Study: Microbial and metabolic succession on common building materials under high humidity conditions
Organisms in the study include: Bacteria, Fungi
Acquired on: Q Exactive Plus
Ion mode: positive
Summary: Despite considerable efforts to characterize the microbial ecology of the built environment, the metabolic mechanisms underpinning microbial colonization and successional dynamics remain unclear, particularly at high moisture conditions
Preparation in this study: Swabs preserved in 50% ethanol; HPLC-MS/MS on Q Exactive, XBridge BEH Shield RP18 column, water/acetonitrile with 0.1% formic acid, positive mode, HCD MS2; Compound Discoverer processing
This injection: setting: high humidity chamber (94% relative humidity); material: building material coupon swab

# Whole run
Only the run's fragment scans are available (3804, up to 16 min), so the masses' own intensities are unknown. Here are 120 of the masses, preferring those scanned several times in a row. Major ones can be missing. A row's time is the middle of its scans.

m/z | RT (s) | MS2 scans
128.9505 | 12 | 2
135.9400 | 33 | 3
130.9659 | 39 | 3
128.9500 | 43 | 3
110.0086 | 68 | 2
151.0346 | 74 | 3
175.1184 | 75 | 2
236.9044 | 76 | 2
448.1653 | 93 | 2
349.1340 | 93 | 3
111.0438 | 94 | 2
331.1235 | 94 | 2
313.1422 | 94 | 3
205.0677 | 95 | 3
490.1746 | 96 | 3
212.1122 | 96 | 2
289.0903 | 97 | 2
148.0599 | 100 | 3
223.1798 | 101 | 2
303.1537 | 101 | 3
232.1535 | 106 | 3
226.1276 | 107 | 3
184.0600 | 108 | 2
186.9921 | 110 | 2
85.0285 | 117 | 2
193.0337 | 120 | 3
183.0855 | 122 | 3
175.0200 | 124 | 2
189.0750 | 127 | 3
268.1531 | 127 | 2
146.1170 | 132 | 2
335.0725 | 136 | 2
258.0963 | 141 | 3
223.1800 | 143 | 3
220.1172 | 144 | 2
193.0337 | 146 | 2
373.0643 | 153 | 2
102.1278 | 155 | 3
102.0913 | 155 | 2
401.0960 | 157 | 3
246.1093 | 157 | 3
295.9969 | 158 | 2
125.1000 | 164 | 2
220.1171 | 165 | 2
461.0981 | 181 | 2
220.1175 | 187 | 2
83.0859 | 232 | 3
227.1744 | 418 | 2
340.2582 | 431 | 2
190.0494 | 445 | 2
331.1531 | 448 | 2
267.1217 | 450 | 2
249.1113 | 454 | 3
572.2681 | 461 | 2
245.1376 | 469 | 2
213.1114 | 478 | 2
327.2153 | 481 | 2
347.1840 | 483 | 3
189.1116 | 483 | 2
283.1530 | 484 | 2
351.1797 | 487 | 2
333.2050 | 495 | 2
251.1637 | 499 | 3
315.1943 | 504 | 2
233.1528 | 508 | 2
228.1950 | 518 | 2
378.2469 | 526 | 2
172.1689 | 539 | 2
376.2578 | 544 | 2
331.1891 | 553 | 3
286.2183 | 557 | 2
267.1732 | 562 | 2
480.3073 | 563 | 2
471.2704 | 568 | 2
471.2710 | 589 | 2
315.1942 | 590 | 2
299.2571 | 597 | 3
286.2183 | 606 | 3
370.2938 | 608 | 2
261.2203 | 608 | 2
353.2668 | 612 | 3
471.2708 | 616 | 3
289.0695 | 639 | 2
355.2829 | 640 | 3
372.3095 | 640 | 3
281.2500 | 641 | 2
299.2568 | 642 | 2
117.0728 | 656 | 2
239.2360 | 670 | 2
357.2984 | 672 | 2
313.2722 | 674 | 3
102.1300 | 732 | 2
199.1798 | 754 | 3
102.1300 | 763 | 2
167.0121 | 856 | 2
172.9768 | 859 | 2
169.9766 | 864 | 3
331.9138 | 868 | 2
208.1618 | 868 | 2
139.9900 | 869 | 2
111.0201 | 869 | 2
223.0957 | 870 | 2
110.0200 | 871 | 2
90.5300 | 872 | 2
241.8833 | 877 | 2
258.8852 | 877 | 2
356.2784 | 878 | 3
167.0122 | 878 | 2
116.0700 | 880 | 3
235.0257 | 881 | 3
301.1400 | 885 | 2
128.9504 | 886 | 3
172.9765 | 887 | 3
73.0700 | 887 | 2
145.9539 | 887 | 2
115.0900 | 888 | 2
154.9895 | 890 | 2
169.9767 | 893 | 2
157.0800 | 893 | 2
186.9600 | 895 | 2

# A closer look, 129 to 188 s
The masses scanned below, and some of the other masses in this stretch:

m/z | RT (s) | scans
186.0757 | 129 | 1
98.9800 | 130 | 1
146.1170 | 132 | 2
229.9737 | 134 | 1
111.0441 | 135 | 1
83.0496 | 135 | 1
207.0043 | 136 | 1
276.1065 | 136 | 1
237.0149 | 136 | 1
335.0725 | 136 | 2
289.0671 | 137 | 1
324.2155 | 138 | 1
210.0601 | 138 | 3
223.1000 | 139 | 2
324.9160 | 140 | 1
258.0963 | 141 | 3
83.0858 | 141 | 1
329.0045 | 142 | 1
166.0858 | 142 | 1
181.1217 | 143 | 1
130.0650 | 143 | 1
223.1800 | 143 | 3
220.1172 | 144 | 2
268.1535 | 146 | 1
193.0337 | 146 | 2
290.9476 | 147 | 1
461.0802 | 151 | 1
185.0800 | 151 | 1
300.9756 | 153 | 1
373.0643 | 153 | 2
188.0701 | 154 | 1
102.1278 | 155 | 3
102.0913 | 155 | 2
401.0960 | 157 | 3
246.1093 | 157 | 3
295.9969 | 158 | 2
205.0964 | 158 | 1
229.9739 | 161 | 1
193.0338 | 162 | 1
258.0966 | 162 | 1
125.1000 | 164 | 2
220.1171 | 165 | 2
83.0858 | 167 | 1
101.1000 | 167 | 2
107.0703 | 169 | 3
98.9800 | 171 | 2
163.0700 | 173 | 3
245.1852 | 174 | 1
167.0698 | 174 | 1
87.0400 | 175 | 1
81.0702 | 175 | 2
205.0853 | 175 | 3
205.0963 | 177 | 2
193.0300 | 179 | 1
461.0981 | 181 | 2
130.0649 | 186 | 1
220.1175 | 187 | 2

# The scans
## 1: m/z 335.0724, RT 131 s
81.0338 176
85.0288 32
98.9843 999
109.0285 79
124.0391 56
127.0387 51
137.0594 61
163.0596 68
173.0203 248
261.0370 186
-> Ion C9H20O11P+, likely [M+H]+ of C9H19O11P; structure open. (p = 0.99).
Annotated peaks:
  m/z 261.0370 C6H14O9P+ loss of C3H6O2
  m/z 173.0203 C3H10O6P+
  m/z 163.0596 C6H11O5+
  m/z 137.0594 C8H9O2+
  m/z 127.0387 C6H7O3+
  m/z 109.0285 C6H5O2+
  m/z 98.9843 H4O4P+
  m/z 81.0338 C5H5O+
Possible structures for C9H19O11P [M+H]+ (probability):
  0.39 Glycerylphosphoinositol, O=P(O)(OCC(O)CO)OC1C(O)C(O)C(O)C(O)C1O
  0.04 O=P(O)(OCC(O)CO)OC1OC(CO)C(O)C(O)C1O
  0.03 O=P(O)(OC(CO)CO)OC1C(O)C(O)C(O)C(O)C1O (in silico)
  0.54 other

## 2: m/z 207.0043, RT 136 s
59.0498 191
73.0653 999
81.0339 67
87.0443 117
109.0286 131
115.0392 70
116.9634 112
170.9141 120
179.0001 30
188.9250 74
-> Ion formula probably C6H8O6P+. The call may need more than this one scan. Much of the strong signal is not assigned to this ion.

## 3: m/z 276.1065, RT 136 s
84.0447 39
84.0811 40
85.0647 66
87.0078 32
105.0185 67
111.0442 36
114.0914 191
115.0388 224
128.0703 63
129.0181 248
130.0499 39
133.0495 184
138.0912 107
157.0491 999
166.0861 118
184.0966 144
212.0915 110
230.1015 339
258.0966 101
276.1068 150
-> Composition C11H18NO7+; not identified further. (p = 1.00).
Annotated peaks:
  m/z 276.1068 C11H18NO7+ precursor
  m/z 258.0966 C11H16NO6+ loss of H2O
  m/z 230.1015 C10H16NO5+ loss of CH2O2
  m/z 212.0915 C10H14NO4+ loss of CH2O2 + H2O
  m/z 184.0966 C9H14NO3+ loss of C2H4O4
  m/z 166.0861 C9H12NO2+
  m/z 157.0491 C7H9O4+
  m/z 138.0912 C8H12NO+
  m/z 133.0495 C5H9O4+
  m/z 129.0181 C5H5O4+
  m/z 128.0703 C6H10NO2+
  m/z 115.0388 C5H7O3+
  m/z 114.0914 C6H12NO+
  m/z 105.0185 C3H5O4+
  m/z 85.0647 C5H9O+
  m/z 84.0811 C5H10N+

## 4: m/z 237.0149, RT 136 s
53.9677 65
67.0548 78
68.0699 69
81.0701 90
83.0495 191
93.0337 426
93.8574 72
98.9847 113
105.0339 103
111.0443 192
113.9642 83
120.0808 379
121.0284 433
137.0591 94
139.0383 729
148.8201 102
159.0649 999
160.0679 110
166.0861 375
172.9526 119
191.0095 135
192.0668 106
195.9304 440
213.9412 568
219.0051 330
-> Mass differences fit H2O to 219.0051, CH2O2 to 191.0095, H3PO4 to 139.0383. By mass alone: 111.0443 C6H7O2+, 93.0337 C6H5O+, 83.0495 C5H7O+, 81.0701 C6H9+, 67.0548 C5H7+.

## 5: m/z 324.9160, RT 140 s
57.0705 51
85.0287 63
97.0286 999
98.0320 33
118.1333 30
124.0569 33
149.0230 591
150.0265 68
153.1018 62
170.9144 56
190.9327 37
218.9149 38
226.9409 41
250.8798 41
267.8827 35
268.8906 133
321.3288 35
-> By mass alone: 97.0286 C5H5O2+, 85.0287 C4H5O2+, 57.0705 C4H9+.

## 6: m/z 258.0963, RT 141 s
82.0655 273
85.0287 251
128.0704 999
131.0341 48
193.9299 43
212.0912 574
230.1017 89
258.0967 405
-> Ion C11H16NO6+, likely [M+H]+ of C11H15NO6; structure open. (p = 0.75).
Annotated peaks:
  m/z 258.0967 C11H16NO6+ precursor
  m/z 230.1017 C10H16NO5+ loss of CO
  m/z 212.0912 C10H14NO4+ loss of CH2O2
  m/z 131.0341 C5H7O4+
  m/z 128.0704 C6H10NO2+
  m/z 85.0287 C4H5O2+
  m/z 82.0655 C5H8N+
Possible structures for C11H15NO6 [M+H]+ (probability):
  0.44 2-(2,7-dioxoazepan-1-yl)pentanedioic acid, O=C(O)CCC(C(=O)O)N1C(=O)CCCCC1=O
  0.08 2-(4-methyl-2,6-dioxopiperidin-1-yl)pentanedioic acid, CC1CC(=O)N(C(CCC(=O)O)C(=O)O)C(=O)C1
  0.48 other

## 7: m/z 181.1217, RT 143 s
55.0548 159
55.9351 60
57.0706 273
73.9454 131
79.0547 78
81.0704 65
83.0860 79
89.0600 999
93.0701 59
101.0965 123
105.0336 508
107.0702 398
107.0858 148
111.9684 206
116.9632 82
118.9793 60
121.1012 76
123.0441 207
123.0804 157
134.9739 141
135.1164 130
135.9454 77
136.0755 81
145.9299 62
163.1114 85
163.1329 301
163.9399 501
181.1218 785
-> Ion C11H17O2+, likely [M+H]+ of C11H16O2; structure open. (p = 0.94).
Annotated peaks:
  m/z 181.1218 C11H17O2+ precursor
  m/z 163.1114 C11H15O+ loss of H2O
  m/z 135.1164 C10H15+ loss of CH2O2
  m/z 123.0804 C8H11O+ loss of C3H6O
  m/z 123.0441 C7H7O2+ loss of C4H10
  m/z 121.1012 C9H13+ loss of C2H4O2
  m/z 107.0858 C8H11+ loss of C3H6O2
  m/z 101.0965 C6H13O+ loss of C5H4O
  m/z 93.0701 C7H9+ loss of C4H8O2
  m/z 83.0860 C6H11+ loss of C5H6O2
  m/z 81.0704 C6H9+
  m/z 79.0547 C6H7+
  m/z 57.0706 C4H9+
  m/z 55.0548 C4H7+

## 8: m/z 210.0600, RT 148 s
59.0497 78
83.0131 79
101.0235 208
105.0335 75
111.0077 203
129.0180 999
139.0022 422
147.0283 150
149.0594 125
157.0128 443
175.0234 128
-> Ion C6H12NO7+, likely [M+NH4]+ of C6H8O7; structure open. (p = 0.99).
Annotated peaks:
  m/z 175.0234 C6H7O6+ loss of H2O + NH3
  m/z 157.0128 C6H5O5+ loss of 2 H2O + NH3
  m/z 147.0283 C5H7O5+ loss of CH5NO2
  m/z 129.0180 C5H5O4+
  m/z 111.0077 C5H3O3+
  m/z 101.0235 C4H5O3+
  m/z 83.0131 C4H3O2+
  m/z 59.0497 C3H7O+
Possible structures for C6H8O7 [M+NH4]+ (probability):
  0.08 4,5-dehydro-glucuronic acid, O=C(O)C1=C(O)C(O)C(O)C(O)O1
  0.07 Citric acid, O=C(O)CC(O)(CC(=O)O)C(=O)O
  0.06 5-dehydro-4-deoxy-glucaric acid, O=C(O)C(=O)CC(O)C(O)C(=O)O
  0.06 Isocitric acid, O=C(O)CC(C(=O)O)C(O)C(=O)O
  0.03 Glucaro-1,4-lactone, O=C1OC(C(O)C(=O)O)C(O)C1O
  0.70 other

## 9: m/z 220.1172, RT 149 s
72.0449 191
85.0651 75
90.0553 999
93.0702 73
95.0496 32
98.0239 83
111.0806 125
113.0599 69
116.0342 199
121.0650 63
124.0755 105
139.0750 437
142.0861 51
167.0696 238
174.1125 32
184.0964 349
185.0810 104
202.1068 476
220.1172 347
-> Composition C9H18NO5+; not identified further. (p = 1.00).
Annotated peaks:
  m/z 220.1172 C9H18NO5+ precursor
  m/z 202.1068 C9H16NO4+ loss of H2O
  m/z 185.0810 C9H13O4+ loss of H2O + NH3
  m/z 184.0964 C9H14NO3+ loss of 2 H2O
  m/z 167.0696 C9H11O3+ loss of 2 H2O + NH3
  m/z 142.0861 C7H12NO2+ loss of C2H6O3
  m/z 139.0750 C8H11O2+
  m/z 124.0755 C7H10NO+
  m/z 121.0650 C8H9O+
  m/z 116.0342 C4H6NO3+
  m/z 113.0599 C6H9O2+
  m/z 111.0806 C7H11O+
  m/z 98.0239 C4H4NO2+
  m/z 93.0702 C7H9+
  m/z 90.0553 C3H8NO2+
  m/z 85.0651 C5H9O+
  m/z 72.0449 C3H6NO+

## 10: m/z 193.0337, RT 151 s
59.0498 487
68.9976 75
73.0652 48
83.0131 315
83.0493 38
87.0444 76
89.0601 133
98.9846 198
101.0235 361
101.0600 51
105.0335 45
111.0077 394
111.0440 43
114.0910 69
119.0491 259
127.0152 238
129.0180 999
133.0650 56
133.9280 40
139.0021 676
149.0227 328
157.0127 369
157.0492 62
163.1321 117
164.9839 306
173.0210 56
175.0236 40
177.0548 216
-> Ion C6H9O7+, likely [M+H]+ of C6H8O7; structure open. (p = 0.95).
Annotated peaks:
  m/z 175.0236 C6H7O6+ loss of H2O
  m/z 157.0127 C6H5O5+ loss of 2 H2O
  m/z 129.0180 C5H5O4+ loss of CH2O2 + H2O
  m/z 111.0077 C5H3O3+
  m/z 101.0235 C4H5O3+ loss of C2H4O4
  m/z 87.0444 C4H7O2+
  m/z 83.0131 C4H3O2+
  m/z 68.9976 C3HO2+
  m/z 59.0498 C3H7O+
Possible structures for C6H8O7 [M+H]+ (probability):
  0.42 Citric acid, O=C(O)CC(O)(CC(=O)O)C(=O)O
  0.17 2,3,4,5-tetrahydroxy-6-oxohex-2-enoic acid, O=CC(O)C(O)C(O)=C(O)C(=O)O
  0.05 2-[(3R)-3,5,5-trihydroxy-2-oxooxolan-3-yl]acetic acid, O=C(O)CC1(O)CC(O)(O)OC1=O
  0.05 3,5,6-trihydroxy-4-oxooxane-2-carboxylic acid, O=C1C(O)C(O)OC(C(=O)O)C1O
  0.31 other

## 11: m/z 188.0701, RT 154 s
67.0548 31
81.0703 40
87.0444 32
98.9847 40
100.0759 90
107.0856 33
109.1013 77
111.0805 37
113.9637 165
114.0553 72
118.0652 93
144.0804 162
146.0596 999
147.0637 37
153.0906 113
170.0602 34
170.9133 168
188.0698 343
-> Composition C11H10NO2+; not identified further. (p = 0.99).
Annotated peaks:
  m/z 188.0698 C11H10NO2+ precursor
  m/z 146.0596 C9H8NO+ loss of C2H2O
  m/z 144.0804 C10H10N+ loss of CO2
  m/z 118.0652 C8H8N+ loss of C3H2O2

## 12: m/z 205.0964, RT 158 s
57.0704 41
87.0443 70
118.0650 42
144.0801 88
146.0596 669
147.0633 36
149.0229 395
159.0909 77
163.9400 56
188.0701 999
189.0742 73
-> [M+H]+ of C11H12N2O2, probably Tryptophan, NC(Cc1c[nH]c2ccccc12)C(=O)O. (p = 0.82).
Annotated peaks:
  m/z 188.0701 C11H10NO2+ loss of NH3
  m/z 159.0909 C10H11N2+ tryptophan immonium
  m/z 146.0596 C9H8NO+ loss of C2H5NO
  m/z 144.0801 C10H10N+ loss of CH3NO2
  m/z 118.0650 C8H8N+ from *c1c[nH]c2ccccc12
  m/z 87.0443 C4H7O2+
  m/z 57.0704 C4H9+
Possible structures for C11H12N2O2 [M+H]+ (probability):
  0.82 Tryptophan, NC(Cc1c[nH]c2ccccc12)C(=O)O
  0.18 other

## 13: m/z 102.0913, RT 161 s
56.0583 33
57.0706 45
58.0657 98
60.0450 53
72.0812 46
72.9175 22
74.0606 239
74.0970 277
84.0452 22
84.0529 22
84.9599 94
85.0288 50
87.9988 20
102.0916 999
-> Composition C5H12NO+; not identified further. (p = 1.00).
Annotated peaks:
  m/z 102.0916 C5H12NO+ precursor
  m/z 74.0970 C4H12N+ loss of CO
  m/z 74.0606 C3H8NO+ loss of C2H4
  m/z 72.0812 C4H10N+ loss of CH2O
  m/z 60.0450 C2H6NO+ loss of C3H6
  m/z 58.0657 C3H8N+ loss of C2H4O
  m/z 57.0706 C4H9+ loss of CH3NO

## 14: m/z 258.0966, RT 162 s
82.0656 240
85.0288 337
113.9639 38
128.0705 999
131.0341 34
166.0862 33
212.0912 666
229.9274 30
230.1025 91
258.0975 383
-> Ion C11H16NO6+, likely [M+H]+ of C11H15NO6; structure open. (p = 0.75).
Annotated peaks:
  m/z 258.0975 C11H16NO6+ precursor
  m/z 230.1025 C10H16NO5+ loss of CO
  m/z 212.0912 C10H14NO4+ loss of CH2O2
  m/z 128.0705 C6H10NO2+
  m/z 85.0288 C4H5O2+
  m/z 82.0656 C5H8N+
Possible structures for C11H15NO6 [M+H]+ (probability):
  0.44 2-(2,7-dioxoazepan-1-yl)pentanedioic acid, O=C(O)CCC(C(=O)O)N1C(=O)CCCCC1=O
  0.08 2-(4-methyl-2,6-dioxopiperidin-1-yl)pentanedioic acid, CC1CC(=O)N(C(CCC(=O)O)C(=O)O)C(=O)C1
  0.48 other

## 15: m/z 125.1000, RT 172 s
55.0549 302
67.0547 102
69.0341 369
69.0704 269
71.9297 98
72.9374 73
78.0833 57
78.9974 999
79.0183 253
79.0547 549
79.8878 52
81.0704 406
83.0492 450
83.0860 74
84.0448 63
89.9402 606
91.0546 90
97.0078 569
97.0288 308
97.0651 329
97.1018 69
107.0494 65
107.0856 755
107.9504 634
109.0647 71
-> Not annotated.

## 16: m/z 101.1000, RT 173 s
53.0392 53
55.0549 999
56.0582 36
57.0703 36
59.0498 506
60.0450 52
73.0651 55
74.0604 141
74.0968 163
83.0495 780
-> Not annotated.

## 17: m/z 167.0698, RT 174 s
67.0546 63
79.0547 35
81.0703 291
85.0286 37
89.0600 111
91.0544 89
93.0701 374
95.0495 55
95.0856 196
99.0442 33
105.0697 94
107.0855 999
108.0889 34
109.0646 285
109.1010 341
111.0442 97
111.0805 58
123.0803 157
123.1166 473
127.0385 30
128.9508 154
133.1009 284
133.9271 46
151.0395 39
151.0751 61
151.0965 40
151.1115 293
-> Ion C9H11O3+, likely [M+H]+ of C9H10O3; structure open. (p = 0.76).
Annotated peaks:
  m/z 123.0803 C8H11O+ loss of CO2
  m/z 111.0805 C7H11O+ loss of C2O2
  m/z 111.0442 C6H7O2+ loss of C3H4O
  m/z 109.0646 C7H9O+ loss of C2H2O2
  m/z 105.0697 C8H9+ loss of CH2O3
  m/z 95.0856 C7H11+ loss of C2O3
  m/z 95.0495 C6H7O+ loss of C3H4O2
  m/z 93.0701 C7H9+ loss of C2H2O3
  m/z 91.0544 C7H7+ loss of C2H4O3
  m/z 81.0703 C6H9+ loss of C3H2O3
  m/z 67.0546 C5H7+

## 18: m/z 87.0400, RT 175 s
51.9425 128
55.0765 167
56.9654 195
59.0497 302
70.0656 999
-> No annotation.

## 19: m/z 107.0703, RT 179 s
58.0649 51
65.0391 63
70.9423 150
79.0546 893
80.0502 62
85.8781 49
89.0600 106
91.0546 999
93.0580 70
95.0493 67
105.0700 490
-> Composition C4H11O3+; not identified further. Much of the strong signal is not assigned to this ion.

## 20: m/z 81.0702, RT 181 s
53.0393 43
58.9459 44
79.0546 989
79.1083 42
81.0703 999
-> Composition C6H9+; not identified further.

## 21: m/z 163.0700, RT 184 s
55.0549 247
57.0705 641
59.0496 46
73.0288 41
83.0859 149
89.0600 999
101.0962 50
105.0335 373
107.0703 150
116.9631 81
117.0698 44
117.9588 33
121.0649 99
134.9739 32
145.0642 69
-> By mass alone: 107.0703 C4H11O3+, 89.0600 C4H9O2+. Possible markers: 89.0600 (polyethylene glycol unit).

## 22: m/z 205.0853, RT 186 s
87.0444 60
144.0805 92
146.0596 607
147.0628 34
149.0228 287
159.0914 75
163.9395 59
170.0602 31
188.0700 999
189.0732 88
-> Ion formula probably C12H13O3+. A better scan would help confirm this. Much of the strong signal is not assigned to this ion.

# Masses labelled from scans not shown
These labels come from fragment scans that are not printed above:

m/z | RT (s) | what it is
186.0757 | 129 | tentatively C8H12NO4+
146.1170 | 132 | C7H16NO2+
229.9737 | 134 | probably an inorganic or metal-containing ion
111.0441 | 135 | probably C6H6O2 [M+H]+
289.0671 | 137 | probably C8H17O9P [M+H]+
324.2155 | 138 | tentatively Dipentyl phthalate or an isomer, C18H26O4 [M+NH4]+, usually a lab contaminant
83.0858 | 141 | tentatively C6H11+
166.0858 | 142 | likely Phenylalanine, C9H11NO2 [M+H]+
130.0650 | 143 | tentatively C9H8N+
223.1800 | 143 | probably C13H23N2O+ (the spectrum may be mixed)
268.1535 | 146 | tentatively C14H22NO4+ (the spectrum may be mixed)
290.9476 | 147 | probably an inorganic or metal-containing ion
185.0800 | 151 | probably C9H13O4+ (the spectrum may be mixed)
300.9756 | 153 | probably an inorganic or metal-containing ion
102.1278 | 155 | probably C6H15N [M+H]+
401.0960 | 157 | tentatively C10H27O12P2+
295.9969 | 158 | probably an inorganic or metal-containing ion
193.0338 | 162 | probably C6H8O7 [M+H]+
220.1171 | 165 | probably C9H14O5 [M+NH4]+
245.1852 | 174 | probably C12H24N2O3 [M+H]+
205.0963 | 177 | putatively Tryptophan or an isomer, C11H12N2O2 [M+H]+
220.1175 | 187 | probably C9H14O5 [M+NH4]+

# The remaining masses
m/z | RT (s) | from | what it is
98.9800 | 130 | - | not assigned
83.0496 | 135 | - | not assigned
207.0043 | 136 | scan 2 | tentatively C6H8O6P+ (the spectrum may be mixed)
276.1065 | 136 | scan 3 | C11H18NO7+
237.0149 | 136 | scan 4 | not assigned
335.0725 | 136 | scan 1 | probably C9H19O11P [M+H]+
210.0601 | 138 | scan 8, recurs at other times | probably C6H8O7 [M+NH4]+ (perhaps background, or a peak's tail)
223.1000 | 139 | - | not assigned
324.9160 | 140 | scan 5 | not assigned
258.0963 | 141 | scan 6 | probably C11H15NO6 [M+H]+
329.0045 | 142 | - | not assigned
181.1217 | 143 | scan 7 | probably C11H16O2 [M+H]+
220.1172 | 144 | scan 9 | C9H18NO5+
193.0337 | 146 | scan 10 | probably C6H8O7 [M+H]+
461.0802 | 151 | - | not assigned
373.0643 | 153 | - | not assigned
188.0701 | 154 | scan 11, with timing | probably [M+H-NH3]+ of the molecule that gives 205.0964 (likely Tryptophan)
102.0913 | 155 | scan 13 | C5H12NO+
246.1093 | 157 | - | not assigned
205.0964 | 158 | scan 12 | likely Tryptophan, C11H12N2O2 [M+H]+
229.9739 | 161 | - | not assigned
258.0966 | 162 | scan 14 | probably C11H15NO6 [M+H]+
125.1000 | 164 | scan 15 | not assigned
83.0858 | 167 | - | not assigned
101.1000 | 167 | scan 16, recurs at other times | not assigned (perhaps background, or a peak's tail)
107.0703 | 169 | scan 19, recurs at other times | probably C4H11O3+ (the spectrum may be mixed) (perhaps background, or a peak's tail)
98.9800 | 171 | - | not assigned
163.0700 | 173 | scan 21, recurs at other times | not assigned (perhaps background, or a peak's tail)
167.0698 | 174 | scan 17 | probably C9H10O3 [M+H]+
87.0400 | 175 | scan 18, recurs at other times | not assigned (perhaps background, or a peak's tail)
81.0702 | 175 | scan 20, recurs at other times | probably C6H9+ (perhaps background, or a peak's tail)
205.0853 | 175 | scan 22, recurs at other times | tentatively C12H13O3+ (the spectrum may be mixed) (perhaps background, or a peak's tail)
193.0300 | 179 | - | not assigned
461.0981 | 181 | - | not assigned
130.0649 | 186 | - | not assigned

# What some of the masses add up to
- At 158 s, 2 masses probably come from one molecule, likely Tryptophan (C11H12N2O2): 205.0964 [M+H]+ and 188.0701 [M+H-NH3]+.